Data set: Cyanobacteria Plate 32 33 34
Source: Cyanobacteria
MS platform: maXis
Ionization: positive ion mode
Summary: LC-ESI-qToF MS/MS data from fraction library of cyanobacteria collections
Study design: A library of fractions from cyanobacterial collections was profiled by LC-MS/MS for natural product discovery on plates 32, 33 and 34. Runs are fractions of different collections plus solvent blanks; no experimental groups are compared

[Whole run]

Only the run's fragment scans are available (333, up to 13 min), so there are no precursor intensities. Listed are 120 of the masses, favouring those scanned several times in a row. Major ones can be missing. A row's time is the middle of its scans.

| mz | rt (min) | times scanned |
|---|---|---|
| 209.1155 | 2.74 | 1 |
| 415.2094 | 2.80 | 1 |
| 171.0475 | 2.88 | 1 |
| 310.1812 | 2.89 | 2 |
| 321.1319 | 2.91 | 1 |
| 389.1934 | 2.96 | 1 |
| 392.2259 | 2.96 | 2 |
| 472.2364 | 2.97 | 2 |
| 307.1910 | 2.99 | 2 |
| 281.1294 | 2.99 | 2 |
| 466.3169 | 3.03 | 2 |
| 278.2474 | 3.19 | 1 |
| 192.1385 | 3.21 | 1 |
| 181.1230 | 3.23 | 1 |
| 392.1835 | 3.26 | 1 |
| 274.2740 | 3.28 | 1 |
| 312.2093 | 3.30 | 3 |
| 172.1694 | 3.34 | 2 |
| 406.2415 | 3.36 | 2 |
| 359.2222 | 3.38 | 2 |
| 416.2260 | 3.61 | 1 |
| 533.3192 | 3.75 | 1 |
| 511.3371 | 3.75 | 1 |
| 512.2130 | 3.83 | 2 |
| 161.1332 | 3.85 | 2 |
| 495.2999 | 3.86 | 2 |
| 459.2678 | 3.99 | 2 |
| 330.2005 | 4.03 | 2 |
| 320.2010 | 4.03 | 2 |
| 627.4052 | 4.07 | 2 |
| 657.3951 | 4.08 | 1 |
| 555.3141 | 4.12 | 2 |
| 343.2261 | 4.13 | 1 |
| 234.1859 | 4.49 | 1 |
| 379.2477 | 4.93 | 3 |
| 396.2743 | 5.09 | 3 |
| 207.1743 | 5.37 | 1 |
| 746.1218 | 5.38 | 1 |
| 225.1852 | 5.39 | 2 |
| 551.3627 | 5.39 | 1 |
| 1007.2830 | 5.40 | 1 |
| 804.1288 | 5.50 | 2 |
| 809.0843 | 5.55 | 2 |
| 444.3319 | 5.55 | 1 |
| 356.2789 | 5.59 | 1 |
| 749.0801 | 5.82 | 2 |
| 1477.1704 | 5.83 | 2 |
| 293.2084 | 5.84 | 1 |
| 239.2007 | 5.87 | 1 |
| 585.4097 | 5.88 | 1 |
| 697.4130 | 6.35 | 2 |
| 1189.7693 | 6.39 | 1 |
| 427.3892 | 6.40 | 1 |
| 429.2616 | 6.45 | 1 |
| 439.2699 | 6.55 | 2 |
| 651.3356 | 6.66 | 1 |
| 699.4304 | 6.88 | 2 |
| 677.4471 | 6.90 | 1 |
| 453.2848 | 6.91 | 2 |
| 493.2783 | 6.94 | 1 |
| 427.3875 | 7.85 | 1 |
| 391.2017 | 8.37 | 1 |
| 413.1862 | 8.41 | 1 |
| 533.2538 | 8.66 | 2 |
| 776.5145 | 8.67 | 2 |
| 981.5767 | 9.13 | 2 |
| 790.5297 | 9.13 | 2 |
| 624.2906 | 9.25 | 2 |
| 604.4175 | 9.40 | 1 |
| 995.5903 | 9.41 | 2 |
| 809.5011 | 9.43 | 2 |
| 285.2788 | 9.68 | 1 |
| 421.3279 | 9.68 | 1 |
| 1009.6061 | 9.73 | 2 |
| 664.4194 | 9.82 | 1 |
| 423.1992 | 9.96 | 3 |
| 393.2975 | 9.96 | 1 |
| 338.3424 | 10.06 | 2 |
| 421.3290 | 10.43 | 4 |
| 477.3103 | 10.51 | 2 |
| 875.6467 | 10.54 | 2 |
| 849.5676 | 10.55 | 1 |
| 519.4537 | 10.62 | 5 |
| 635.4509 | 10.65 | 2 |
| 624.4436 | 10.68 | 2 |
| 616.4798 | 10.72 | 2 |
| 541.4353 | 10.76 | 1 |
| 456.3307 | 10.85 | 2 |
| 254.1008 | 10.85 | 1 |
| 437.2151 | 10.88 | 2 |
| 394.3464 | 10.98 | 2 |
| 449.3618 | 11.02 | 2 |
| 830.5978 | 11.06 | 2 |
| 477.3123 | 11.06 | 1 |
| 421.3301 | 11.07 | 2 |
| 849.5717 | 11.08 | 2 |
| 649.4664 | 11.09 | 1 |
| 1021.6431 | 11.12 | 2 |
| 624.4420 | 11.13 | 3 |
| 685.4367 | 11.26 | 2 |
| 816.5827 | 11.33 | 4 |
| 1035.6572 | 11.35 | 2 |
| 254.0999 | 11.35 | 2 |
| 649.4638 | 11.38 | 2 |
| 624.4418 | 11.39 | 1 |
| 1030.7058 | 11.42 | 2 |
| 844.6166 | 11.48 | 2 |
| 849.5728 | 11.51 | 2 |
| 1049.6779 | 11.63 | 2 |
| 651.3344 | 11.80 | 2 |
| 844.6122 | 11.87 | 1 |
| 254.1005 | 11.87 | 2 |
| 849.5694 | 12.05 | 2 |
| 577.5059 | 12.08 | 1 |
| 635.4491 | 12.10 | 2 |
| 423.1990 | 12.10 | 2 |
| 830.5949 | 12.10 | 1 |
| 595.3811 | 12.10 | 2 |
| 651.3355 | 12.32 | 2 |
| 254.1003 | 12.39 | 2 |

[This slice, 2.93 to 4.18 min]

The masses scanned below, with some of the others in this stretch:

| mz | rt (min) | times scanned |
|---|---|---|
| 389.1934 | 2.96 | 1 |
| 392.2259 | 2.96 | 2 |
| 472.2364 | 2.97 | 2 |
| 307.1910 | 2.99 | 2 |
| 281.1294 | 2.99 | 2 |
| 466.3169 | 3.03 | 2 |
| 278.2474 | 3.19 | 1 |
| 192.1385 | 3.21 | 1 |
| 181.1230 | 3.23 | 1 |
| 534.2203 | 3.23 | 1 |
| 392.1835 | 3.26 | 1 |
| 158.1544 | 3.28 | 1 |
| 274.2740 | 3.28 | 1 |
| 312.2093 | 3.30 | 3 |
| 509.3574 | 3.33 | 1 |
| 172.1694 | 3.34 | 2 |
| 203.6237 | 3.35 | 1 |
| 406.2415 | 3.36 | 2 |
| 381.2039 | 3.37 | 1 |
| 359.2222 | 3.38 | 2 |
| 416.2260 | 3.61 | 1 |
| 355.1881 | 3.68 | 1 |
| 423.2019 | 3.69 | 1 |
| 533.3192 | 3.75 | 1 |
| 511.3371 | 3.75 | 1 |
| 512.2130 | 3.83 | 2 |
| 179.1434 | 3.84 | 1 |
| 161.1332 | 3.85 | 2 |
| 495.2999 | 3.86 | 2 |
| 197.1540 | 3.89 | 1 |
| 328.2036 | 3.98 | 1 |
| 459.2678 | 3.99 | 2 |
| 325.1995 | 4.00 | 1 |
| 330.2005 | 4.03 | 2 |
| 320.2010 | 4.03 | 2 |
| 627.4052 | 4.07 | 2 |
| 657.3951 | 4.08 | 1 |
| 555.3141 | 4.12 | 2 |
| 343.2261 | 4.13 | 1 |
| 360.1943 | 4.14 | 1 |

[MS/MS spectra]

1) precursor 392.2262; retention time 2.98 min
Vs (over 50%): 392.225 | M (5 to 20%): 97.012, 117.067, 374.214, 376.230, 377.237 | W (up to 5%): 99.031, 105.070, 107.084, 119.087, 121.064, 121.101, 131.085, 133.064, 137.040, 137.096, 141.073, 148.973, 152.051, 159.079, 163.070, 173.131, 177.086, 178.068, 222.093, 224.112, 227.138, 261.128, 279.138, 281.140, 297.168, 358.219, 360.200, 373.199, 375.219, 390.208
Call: Mass differences fit H2O to 374.214, CH4O to 360.200. Fragments with one fitting formula: 131.085 C10H11+, 121.101 C9H13+, 105.070 C8H9+. Formula: undetermined. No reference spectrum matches.

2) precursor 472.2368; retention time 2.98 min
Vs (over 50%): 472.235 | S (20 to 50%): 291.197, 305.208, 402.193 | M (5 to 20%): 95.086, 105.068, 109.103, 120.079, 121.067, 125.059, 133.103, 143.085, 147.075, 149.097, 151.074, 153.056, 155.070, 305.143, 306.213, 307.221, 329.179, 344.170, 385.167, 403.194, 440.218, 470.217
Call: Fragments with one fitting formula: 149.097 C10H13O+, 95.086 C7H11+. Formula: undetermined. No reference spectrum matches.

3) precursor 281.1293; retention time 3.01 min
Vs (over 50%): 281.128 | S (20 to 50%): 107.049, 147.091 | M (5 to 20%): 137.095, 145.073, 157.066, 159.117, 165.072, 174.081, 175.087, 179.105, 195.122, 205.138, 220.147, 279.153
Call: Tentative composition C17H17N2O2+.
Fragment ions:
  107.049 C7H7O+
  137.095 C9H13O+
  147.091 C9H11N2+
  157.066 C11H9O+
  175.087 C10H11N2O+
  281.128 precursor
Structure candidates for C17H16N2O2 [M+H]+, most likely first:
  2-phenoxy-1-(2-phenyl-4,5-dihydroimidazol-1-yl)ethanone, O=C(COc1ccccc1)N1CCN=C1c1ccccc1, p=0.09
  Cc1ccc2c(c1C)NC(=O)CC(c1ccccc1O)=N2, p=0.05
  7-[(2-hydroxyphenyl)methylamino]-4-methyl-1H-quinolin-2-one, Cc1cc(=O)[nH]c2cc(NCc3ccccc3O)ccc12, p=0.03
  not listed, p=0.83

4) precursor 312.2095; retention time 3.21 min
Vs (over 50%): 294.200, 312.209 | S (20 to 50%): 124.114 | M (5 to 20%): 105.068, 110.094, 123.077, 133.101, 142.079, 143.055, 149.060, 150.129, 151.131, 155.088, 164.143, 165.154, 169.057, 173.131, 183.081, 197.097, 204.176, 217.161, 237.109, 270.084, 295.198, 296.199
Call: Fragments with one fitting formula: 164.143 C11H18N+, 133.101 C10H13+. Formula: undetermined. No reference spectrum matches.

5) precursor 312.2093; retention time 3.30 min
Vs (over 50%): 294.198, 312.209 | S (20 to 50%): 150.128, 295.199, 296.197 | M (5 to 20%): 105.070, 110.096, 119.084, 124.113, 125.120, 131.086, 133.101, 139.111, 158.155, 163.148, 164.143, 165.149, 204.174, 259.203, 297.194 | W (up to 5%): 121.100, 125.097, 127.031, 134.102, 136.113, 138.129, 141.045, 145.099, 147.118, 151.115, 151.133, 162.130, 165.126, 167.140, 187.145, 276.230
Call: Tentative composition C18H31ClNO+.
Fragment ions:
  105.070 C8H9+
  110.096 C7H12N+
  119.084 C9H11+
  124.113 C8H14N+
  127.031 C7H8Cl+
  131.086 C10H11+
  133.101 C10H13+
  136.113 C9H14N+
  139.111 C9H15O+
  150.128 C10H16N+
  158.155 C9H20NO+
  163.148 C12H19+
  164.143 C11H18N+
  204.174 C14H22N+
  294.198 C18H29ClN+
  312.209 precursor

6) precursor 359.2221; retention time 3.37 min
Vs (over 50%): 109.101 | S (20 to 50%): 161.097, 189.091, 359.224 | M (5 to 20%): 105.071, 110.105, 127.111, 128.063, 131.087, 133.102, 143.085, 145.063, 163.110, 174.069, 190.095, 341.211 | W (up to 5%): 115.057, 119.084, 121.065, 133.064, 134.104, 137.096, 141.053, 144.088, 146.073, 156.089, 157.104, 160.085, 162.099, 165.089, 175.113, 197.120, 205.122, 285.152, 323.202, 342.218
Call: Likely formula C22H30O4 ([M+H]+, ion C22H31O4+).
Fragment ions:
  105.071 C8H9+
  109.101 C8H13+
  121.065 C8H9O+
  127.111 C8H15O+
  137.096 C9H13O+
  143.085 C11H11+
  161.097 C11H13O+
  189.091 C12H13O2+
  341.211 C22H29O3+
  359.224 precursor
Structure candidates for C22H30O4 [M+H]+, most likely first:
  CC(C=CC=C(C)C(=O)CC12OC1(C)CC(O)CC2(C)C)=CC=CC=O (in silico), p=0.11
  not listed, p=0.89

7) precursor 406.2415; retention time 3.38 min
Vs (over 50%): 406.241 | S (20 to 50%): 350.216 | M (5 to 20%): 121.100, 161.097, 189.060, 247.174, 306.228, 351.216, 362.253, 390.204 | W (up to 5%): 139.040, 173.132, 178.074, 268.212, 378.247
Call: Mass differences fit CO to 378.247. Fragments with one fitting formula: 173.132 C13H17+. Formula: undetermined. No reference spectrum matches.

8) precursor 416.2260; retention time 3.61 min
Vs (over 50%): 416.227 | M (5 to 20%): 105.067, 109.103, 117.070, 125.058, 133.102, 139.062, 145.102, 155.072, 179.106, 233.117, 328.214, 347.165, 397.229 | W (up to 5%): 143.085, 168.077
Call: Tentative composition C24H34NO3S+. A better scan would help confirm this.
Fragment ions:
  117.070 C9H9+
  133.102 C10H13+
  139.062 C7H9NO2+•
  143.085 C11H11+
  145.102 C11H13+
  168.077 C9H12O3+•
  179.106 C11H15O2+
  233.117 C14H17O3+
  347.165 C20H27O3S+
  416.227 precursor

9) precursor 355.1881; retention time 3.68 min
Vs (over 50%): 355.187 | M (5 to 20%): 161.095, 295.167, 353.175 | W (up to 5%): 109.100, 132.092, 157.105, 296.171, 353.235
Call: Ion formula C20H28NaO4+; adduct and structure open. A better scan would help confirm this.

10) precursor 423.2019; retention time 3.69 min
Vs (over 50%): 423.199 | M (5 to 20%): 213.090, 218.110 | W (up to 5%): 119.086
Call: [M+Na]+ of C20H32O8; best candidate, uncertain: (AA-BD)2 cylic, O=C1CCCCC(=O)OCCCCOC(=O)CCCCC(=O)OCCCCO1. Another ion of the same compound would help confirm this.
Fragment ions:
  119.086 C9H11+
  218.110 C17H14+•
  423.199 precursor

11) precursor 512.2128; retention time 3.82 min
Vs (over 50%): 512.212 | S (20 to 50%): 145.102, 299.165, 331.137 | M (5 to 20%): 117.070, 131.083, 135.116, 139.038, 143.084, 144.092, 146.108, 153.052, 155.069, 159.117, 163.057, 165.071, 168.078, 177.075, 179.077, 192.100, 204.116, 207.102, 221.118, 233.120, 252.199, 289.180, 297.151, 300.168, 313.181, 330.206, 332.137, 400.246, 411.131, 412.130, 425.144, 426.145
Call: Fragments with one fitting formula: 165.071 C13H9+, 159.117 C12H15+, 145.102 C11H13+, 117.070 C9H9+. Formula: undetermined. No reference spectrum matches.

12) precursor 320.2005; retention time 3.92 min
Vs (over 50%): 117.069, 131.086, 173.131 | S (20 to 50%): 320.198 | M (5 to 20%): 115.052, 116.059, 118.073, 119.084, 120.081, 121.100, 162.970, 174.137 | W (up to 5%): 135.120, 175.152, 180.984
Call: Likely formula C22H25NO ([M+H]+, ion C22H26NO+).
Fragment ions:
  117.069 C9H9+
  120.081 C8H10N+
  121.100 C9H13+
  131.086 C10H11+
  173.131 C13H17+
  320.198 precursor

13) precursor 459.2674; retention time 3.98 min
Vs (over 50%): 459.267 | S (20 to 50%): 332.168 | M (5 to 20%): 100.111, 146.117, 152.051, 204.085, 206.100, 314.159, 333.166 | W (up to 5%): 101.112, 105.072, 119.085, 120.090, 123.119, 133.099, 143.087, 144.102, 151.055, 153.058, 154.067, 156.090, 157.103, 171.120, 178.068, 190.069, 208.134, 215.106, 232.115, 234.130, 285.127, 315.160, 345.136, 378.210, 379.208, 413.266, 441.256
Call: Tentative composition C26H39N2O3S+.
Fragment ions:
  100.111 C6H14N+
  105.072 C5H13S+
  119.085 C9H11+
  144.102 C7H14NO2+
  146.117 C7H16NO2+
  151.055 C12H7+
  153.058 C5H13O3S+
  171.120 C10H19S+
  178.068 C10H12NS+
  190.069 C11H12NS+
  204.085 C12H14NS+
  206.100 C12H16NS+
  208.134 C12H18NO2+
  215.106 C14H15O2+
  232.115 C14H18NS+
  234.130 C14H20NS+
  285.127 C13H21N2O3S+
  314.159 C19H24NOS+
  332.168 C19H26NO2S+
  333.166 C23H25S+
  378.210 C21H32NO3S+
  379.208 C25H31OS+
  441.256 C26H37N2O2S+
  459.267 precursor

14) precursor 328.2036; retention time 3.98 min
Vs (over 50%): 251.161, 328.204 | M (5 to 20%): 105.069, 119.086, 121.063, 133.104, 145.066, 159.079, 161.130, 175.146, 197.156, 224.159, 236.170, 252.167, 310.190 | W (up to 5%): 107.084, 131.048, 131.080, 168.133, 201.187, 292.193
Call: Fragments with one fitting formula: 119.086 C9H11+. Ranked ion formulas (unconfirmed): C19H26N3O2+, score 0.18. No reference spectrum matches.

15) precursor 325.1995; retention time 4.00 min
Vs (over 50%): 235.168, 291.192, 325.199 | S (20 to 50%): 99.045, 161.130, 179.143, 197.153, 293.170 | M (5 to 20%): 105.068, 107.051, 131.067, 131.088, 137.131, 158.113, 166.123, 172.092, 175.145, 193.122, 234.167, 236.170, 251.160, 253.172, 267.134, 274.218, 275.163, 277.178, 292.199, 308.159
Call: Tentative composition C18H29O5+. This spectrum alone may not be enough to confirm it.

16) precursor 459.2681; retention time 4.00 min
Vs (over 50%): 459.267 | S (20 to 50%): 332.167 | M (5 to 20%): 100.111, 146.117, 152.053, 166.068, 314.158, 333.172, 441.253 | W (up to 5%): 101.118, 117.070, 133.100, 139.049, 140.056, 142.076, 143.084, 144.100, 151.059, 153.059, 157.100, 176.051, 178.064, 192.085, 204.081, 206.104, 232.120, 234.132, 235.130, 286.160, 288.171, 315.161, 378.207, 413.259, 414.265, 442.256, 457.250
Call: Tentative composition C26H39N2O3S+.
Fragment ions:
  100.111 C6H14N+
  117.070 C9H9+
  133.100 C10H13+
  139.049 C6H7N2O2+
  146.117 C7H16NO2+
  152.053 C8H10NS+
  157.100 C12H13+
  166.068 C9H12NS+
  178.064 C13H8N+
  192.085 C11H14NS+
  204.081 C15H10N+
  234.132 C14H20NS+
  314.158 C19H24NOS+
  332.167 C19H26NO2S+
  378.207 C21H32NO3S+
  459.267 precursor

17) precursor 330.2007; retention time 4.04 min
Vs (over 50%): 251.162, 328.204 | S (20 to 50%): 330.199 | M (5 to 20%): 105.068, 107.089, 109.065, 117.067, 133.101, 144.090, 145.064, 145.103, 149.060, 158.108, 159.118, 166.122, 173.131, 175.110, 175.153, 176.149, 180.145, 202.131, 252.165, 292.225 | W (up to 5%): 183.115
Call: Fragments with one fitting formula: 159.118 C12H15+, 133.101 C10H13+. Formula: undetermined. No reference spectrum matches.

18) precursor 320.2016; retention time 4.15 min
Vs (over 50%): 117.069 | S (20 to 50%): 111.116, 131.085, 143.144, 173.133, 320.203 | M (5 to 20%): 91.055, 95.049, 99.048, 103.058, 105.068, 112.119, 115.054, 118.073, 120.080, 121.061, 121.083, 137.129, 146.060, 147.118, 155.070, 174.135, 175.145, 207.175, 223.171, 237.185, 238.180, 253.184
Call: Likely formula C22H25NO ([M+H]+, ion C22H26NO+).
Fragment ions:
  91.055 C7H7+
  95.049 C6H7O+
  111.116 C8H15+
  115.054 C9H7+
  117.069 C9H9+
  120.080 C8H10N+
  131.085 C10H11+
  146.060 C9H8NO+
  173.133 C13H17+
  320.203 precursor

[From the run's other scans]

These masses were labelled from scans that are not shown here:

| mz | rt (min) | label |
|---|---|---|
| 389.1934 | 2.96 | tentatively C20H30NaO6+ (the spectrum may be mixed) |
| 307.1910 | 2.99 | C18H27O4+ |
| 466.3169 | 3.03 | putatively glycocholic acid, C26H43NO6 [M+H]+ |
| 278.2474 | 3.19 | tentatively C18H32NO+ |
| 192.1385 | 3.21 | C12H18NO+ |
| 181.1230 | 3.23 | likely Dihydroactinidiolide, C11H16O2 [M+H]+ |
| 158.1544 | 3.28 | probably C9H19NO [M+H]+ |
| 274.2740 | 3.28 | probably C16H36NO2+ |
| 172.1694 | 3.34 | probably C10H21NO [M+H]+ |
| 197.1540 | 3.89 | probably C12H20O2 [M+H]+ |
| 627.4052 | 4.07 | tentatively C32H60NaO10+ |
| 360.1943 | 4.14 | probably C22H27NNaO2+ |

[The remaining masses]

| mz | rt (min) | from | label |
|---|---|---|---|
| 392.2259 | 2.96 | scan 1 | unknown |
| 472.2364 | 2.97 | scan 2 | unknown |
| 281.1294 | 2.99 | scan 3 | tentatively C17H17N2O2+ |
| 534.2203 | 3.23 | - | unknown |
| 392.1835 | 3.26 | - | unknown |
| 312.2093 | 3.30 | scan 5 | tentatively C18H31ClNO+ |
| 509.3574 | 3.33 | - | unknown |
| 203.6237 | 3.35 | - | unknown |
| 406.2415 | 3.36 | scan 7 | unknown |
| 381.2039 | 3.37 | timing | probably [M+Na]+ of the molecule that gives 359.2222 (C22H30O4) |
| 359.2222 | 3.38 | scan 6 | probably C22H30O4 [M+H]+ |
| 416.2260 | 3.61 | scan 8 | tentatively C24H34NO3S+ |
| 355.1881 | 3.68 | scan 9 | probably C20H28NaO4+ |
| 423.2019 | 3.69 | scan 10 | tentatively (AA-BD)2 cylic, C20H32O8 [M+Na]+, usually a lab contaminant |
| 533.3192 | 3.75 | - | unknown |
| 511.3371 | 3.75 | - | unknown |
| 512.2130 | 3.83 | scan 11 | unknown |
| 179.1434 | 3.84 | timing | probably [M+H-H2O]+ of the molecule that gives 197.1540 (C12H20O2) |
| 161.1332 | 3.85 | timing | probably [M+H-2H2O]+ of the molecule that gives 197.1540 (C12H20O2) |
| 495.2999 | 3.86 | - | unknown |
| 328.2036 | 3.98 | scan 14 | unknown |
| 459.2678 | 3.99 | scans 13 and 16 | tentatively C26H39N2O3S+ |
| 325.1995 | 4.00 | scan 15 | tentatively C18H29O5+ |
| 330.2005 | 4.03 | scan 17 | unknown |
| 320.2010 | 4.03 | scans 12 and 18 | probably C22H25NO [M+H]+ |
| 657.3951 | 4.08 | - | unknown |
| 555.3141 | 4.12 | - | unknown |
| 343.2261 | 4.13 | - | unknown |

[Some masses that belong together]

- At 3.38 min, 2 masses probably come from one molecule, C22H30O4: 359.2222 [M+H]+ and 381.2039 [M+Na]+.
- At 3.89 min, 3 masses probably come from one molecule, C12H20O2: 197.1540 [M+H]+, 179.1434 [M+H-H2O]+ and 161.1332 [M+H-2H2O]+.